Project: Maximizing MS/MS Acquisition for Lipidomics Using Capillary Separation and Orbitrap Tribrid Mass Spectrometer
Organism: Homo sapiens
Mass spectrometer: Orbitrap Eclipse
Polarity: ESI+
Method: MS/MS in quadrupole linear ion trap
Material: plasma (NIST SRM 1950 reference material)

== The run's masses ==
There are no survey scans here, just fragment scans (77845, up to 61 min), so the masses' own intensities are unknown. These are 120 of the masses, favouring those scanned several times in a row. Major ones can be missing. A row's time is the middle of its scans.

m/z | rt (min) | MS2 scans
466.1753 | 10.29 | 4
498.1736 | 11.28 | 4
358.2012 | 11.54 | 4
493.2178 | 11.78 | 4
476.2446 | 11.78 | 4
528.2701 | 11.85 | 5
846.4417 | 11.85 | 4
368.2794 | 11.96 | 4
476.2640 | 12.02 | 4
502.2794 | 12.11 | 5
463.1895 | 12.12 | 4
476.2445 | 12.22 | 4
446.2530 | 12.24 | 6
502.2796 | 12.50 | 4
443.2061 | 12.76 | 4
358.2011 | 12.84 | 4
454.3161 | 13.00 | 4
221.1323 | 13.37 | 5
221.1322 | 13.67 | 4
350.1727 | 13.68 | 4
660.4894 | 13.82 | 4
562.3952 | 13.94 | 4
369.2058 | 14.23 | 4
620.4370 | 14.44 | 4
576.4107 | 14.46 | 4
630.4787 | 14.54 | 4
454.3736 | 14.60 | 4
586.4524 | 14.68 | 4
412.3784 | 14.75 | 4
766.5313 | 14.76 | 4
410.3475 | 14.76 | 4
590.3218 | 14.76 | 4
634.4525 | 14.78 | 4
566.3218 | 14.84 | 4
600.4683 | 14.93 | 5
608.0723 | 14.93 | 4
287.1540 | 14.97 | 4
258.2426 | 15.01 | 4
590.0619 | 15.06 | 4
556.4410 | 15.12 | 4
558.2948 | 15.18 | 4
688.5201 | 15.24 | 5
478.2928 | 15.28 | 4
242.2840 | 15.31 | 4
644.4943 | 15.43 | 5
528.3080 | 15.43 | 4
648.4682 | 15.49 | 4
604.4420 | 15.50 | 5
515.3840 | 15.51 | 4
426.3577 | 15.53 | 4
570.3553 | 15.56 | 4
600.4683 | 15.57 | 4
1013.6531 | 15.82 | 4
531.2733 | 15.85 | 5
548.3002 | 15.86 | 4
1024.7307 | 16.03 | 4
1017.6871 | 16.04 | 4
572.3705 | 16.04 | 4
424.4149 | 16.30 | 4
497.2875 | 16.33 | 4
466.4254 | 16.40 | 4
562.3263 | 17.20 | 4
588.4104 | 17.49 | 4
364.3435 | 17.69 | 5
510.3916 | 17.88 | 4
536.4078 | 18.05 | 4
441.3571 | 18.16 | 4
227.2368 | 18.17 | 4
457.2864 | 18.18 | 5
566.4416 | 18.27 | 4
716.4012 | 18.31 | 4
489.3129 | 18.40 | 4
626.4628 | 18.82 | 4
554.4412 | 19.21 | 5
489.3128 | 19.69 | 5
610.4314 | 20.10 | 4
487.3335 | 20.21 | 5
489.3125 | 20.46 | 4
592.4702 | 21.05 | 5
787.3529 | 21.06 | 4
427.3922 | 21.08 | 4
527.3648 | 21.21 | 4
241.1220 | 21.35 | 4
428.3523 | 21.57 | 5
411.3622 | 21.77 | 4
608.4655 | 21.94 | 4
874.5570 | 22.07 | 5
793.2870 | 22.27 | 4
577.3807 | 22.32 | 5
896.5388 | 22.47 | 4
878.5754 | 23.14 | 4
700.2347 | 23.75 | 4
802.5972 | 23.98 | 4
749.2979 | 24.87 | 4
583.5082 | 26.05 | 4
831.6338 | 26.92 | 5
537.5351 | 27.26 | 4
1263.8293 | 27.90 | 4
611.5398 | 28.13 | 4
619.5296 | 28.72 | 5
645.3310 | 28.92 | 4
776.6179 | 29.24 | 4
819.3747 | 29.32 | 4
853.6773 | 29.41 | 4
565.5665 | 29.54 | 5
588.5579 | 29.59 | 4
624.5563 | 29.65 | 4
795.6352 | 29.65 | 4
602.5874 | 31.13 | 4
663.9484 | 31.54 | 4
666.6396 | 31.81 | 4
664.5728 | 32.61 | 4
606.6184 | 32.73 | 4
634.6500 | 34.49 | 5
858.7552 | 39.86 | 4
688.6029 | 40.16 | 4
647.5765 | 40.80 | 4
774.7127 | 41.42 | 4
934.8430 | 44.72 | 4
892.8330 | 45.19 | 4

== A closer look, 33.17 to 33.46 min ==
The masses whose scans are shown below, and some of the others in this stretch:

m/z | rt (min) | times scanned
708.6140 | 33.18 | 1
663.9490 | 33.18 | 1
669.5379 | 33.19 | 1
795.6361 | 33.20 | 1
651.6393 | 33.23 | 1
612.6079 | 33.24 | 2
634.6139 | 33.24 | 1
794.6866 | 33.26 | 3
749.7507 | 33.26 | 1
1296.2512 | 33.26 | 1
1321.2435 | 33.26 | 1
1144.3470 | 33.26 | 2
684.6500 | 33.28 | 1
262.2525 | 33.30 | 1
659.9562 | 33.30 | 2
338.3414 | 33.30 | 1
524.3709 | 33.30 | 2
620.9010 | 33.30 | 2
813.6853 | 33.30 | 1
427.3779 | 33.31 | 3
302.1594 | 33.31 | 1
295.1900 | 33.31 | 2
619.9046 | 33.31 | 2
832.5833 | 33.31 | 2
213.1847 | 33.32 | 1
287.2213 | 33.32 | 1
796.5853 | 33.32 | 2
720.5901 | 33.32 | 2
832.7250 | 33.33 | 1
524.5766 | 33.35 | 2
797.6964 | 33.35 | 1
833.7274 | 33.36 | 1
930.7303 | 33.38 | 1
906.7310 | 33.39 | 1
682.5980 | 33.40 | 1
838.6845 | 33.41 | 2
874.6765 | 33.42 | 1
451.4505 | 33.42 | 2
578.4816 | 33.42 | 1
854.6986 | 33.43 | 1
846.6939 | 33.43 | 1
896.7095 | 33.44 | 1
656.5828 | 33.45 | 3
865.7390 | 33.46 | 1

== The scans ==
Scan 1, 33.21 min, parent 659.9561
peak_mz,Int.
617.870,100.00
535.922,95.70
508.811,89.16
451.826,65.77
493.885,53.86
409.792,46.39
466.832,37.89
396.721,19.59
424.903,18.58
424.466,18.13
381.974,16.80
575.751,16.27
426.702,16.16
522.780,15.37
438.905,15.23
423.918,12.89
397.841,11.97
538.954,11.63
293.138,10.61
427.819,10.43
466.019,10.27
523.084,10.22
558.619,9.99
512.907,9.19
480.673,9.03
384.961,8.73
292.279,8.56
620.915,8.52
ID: Likely inorganic or metal-containing ion.

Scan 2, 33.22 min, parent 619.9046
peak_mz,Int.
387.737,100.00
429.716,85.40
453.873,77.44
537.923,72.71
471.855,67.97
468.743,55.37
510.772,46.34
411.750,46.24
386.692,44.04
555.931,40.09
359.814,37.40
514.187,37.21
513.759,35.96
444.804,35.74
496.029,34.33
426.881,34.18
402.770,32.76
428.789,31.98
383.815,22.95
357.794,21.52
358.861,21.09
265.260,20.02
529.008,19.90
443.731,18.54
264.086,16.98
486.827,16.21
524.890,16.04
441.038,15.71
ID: Likely inorganic or metal-containing ion.

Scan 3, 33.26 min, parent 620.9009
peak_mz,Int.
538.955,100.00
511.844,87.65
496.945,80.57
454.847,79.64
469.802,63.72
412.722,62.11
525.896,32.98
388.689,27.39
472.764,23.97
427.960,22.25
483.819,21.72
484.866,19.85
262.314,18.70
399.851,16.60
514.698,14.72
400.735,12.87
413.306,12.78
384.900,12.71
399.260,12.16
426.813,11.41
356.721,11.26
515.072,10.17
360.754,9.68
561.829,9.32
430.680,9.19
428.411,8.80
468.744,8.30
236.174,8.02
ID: Likely inorganic or metal-containing ion.

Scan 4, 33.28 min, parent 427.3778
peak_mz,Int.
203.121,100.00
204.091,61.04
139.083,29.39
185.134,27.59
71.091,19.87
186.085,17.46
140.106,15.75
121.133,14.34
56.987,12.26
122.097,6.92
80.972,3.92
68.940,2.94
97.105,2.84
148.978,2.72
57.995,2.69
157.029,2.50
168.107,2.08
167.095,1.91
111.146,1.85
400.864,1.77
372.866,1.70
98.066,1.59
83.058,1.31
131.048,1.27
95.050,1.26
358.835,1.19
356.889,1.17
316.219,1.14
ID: Ion formula C26H51O4+; adduct and structure open. A better scan would help confirm this. Much of the strong signal is not assigned to this ion.

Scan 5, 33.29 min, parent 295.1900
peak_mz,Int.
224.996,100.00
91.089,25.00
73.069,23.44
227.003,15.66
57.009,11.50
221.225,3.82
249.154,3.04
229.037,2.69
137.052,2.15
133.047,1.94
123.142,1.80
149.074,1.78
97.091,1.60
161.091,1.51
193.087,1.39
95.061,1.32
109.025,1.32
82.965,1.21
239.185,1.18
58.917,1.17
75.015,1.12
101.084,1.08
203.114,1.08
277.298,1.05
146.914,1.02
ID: Likely siloxane background ion. A better scan would help confirm this.

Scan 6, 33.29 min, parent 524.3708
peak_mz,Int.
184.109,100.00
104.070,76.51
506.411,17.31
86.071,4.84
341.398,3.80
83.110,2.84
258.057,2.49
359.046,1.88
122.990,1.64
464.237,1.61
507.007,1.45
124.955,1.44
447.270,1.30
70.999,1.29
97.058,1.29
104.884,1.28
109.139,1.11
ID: Ion formula C26H55NO7P+; adduct and structure open. A better scan would help confirm this.
Peak formulas, by exact mass:
- 104.070 = C4H10NO2+
- 184.109 = C6H19NO3P+

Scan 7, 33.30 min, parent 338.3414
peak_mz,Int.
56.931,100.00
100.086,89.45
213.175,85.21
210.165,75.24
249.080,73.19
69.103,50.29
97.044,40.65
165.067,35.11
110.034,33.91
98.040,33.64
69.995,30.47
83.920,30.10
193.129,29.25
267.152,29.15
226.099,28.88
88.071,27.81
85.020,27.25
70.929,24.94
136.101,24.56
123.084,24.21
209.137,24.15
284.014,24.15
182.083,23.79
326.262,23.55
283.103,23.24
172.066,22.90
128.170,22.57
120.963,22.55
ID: No confident formula. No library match.

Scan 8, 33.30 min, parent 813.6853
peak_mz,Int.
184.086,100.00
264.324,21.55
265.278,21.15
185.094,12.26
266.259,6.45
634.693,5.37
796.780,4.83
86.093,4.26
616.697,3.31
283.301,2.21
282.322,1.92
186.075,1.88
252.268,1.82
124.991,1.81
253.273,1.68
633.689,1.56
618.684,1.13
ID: Best ion formula, uncertain: C47H94N2O6P+. Another ion of the same compound would help confirm this.
Peak formulas, by exact mass:
- 185.094 = C6H18O4P+

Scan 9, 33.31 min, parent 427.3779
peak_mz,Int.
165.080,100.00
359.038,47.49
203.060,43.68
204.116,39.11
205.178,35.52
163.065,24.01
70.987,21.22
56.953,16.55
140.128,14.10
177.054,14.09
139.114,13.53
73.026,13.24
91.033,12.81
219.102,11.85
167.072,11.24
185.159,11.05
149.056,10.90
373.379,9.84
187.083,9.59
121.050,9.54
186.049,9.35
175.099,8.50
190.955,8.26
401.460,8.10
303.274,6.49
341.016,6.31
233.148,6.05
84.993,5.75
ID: Ion formula C26H51O4+; adduct and structure open. A better scan would help confirm this. Much of the strong signal is not assigned to this ion.

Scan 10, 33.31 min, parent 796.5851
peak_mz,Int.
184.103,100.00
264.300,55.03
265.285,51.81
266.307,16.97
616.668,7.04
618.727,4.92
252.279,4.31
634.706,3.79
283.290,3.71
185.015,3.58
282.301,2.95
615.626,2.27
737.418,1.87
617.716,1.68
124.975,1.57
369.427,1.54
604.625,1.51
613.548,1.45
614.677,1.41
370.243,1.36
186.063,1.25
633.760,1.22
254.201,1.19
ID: Best ion formula, uncertain: C45H83NO8P+. Much of the strong signal is not assigned to this ion.

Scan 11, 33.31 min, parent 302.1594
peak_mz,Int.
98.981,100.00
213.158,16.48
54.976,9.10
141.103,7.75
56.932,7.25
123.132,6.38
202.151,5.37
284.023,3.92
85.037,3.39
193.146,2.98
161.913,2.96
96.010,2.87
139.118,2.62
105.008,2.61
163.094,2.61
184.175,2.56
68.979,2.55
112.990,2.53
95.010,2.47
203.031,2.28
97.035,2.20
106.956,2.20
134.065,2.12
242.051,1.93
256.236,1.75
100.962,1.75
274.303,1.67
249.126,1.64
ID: Ion formula C14H24NO6+; adduct and structure open. A better scan would help confirm this. Much of the strong signal is not assigned to this ion.

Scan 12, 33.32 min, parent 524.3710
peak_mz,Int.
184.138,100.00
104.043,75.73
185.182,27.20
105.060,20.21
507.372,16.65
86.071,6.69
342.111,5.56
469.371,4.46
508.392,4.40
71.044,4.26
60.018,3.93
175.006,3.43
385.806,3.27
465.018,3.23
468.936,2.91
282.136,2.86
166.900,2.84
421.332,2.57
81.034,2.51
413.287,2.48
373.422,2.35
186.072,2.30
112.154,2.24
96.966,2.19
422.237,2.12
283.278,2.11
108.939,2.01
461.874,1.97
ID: Best ion formula, uncertain: C26H55NO7P+. Much of the strong signal is not assigned to this ion.

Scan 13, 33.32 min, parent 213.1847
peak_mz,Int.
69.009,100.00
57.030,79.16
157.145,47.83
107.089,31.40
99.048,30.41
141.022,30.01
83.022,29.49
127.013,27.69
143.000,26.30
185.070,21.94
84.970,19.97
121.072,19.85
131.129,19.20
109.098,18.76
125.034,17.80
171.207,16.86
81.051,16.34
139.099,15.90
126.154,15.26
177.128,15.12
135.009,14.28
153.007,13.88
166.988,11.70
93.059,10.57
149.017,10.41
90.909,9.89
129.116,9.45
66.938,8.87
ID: No confident formula. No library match.

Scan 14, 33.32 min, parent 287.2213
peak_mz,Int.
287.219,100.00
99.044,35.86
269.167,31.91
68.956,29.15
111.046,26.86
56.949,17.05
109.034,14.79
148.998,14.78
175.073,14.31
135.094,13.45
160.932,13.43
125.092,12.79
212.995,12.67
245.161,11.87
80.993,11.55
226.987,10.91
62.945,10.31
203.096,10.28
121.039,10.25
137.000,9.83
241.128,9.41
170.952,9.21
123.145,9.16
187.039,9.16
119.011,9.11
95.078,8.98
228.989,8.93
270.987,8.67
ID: No confident formula. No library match.

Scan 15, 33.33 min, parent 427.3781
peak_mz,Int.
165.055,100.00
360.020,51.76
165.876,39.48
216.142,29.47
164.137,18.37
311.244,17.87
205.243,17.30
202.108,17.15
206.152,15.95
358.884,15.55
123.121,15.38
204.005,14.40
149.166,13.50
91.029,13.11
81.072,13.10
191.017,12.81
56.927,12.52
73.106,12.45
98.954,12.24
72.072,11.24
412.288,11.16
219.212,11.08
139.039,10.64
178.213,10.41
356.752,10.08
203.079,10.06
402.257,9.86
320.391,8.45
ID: Best ion formula, uncertain: C26H51O4+. Much of the strong signal is not assigned to this ion.

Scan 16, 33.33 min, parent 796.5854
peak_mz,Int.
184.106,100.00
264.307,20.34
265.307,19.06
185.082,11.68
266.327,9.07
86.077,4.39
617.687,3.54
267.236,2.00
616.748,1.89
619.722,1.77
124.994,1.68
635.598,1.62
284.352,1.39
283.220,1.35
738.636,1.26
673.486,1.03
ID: Best ion formula, uncertain: C45H83NO8P+. Much of the strong signal is not assigned to this ion.

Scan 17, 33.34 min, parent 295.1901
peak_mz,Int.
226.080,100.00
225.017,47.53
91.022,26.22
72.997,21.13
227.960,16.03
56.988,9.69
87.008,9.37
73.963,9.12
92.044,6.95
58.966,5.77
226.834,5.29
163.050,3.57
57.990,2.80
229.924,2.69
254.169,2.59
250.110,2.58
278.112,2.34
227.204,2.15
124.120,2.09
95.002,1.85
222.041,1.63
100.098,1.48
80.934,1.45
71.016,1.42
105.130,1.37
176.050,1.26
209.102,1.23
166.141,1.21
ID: Likely siloxane background ion. A better scan would help confirm this.

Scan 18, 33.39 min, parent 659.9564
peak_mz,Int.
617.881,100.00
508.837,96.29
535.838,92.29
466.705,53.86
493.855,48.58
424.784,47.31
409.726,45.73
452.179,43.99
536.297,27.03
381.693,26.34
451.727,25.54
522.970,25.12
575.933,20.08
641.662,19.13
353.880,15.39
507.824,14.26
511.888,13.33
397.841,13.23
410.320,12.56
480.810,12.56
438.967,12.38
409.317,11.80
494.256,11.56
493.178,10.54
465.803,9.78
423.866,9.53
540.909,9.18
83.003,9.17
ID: Likely inorganic or metal-containing ion.

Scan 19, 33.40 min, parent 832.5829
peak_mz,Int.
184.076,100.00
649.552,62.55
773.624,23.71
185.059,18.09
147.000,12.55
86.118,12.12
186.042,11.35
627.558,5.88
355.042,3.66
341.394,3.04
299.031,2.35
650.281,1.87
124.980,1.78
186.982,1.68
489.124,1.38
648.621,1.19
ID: Ion formula C46H84NNaO8P+; adduct and structure open. Class: Glycerophospholipids. A better scan would help confirm this.
Peak formulas, by exact mass:
- 184.076 = C12H10NO+
- 185.059 = C12H9O2+

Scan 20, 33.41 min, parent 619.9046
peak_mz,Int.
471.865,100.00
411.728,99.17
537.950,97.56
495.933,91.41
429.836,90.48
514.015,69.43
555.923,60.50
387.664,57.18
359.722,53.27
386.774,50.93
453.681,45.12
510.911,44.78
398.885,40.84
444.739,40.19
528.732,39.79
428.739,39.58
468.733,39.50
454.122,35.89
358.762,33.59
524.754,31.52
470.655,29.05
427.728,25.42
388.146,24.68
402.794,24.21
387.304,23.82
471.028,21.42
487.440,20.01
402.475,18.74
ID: Likely inorganic or metal-containing ion.

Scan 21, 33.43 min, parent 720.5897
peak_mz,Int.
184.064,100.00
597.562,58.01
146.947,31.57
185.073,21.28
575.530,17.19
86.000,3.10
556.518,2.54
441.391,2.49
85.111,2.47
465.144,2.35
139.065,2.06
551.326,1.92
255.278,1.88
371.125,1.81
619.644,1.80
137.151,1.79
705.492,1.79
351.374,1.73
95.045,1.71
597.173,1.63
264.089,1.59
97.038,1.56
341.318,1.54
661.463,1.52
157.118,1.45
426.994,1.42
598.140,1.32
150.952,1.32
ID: Best ion formula, uncertain: C40H83NO7P+.
Peak formulas, by exact mass:
- 146.947 = C3O5P+

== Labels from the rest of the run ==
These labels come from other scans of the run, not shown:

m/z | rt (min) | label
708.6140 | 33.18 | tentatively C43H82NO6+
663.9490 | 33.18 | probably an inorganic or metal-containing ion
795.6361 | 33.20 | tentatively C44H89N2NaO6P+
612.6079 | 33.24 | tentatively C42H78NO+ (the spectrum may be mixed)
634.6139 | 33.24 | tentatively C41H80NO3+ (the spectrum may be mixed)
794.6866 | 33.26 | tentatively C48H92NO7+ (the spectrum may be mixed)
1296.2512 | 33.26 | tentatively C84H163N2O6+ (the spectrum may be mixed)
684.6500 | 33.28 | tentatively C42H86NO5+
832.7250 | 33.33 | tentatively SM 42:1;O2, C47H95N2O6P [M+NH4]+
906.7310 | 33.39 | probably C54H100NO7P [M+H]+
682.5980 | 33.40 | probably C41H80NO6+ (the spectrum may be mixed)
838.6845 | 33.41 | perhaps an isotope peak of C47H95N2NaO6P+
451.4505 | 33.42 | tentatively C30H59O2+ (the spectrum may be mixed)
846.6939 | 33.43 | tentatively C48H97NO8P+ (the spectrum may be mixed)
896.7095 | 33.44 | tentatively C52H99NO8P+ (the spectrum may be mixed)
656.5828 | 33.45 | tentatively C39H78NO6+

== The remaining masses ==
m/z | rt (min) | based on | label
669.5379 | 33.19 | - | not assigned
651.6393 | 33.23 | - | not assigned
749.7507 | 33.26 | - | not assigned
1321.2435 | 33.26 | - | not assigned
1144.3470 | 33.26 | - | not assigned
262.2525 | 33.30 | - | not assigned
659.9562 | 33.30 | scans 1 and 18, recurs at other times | probably an inorganic or metal-containing ion (perhaps background, or a peak's tail)
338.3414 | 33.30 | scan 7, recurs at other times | not assigned (perhaps background, or a peak's tail)
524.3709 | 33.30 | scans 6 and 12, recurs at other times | probably C26H55NO7P+ (perhaps background, or a peak's tail)
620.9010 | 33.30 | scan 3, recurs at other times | probably an inorganic or metal-containing ion (perhaps background, or a peak's tail)
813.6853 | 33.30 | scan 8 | tentatively C47H94N2O6P+
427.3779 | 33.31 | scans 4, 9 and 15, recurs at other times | probably C26H51O4+ (the spectrum may be mixed) (perhaps background, or a peak's tail)
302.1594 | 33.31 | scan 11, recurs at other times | probably C14H24NO6+ (the spectrum may be mixed) (perhaps background, or a peak's tail)
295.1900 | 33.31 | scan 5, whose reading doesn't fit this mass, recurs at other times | not assigned (perhaps background, or a peak's tail)
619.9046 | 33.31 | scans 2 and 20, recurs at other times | probably an inorganic or metal-containing ion (perhaps background, or a peak's tail)
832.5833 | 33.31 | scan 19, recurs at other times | probably C46H84NNaO8P+ (perhaps background, or a peak's tail)
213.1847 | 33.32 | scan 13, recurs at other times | not assigned (perhaps background, or a peak's tail)
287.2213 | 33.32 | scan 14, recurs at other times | not assigned (perhaps background, or a peak's tail)
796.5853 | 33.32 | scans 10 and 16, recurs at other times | tentatively C45H83NO8P+ (the spectrum may be mixed) (perhaps background, or a peak's tail)
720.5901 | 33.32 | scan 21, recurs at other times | tentatively C40H83NO7P+ (perhaps background, or a peak's tail)
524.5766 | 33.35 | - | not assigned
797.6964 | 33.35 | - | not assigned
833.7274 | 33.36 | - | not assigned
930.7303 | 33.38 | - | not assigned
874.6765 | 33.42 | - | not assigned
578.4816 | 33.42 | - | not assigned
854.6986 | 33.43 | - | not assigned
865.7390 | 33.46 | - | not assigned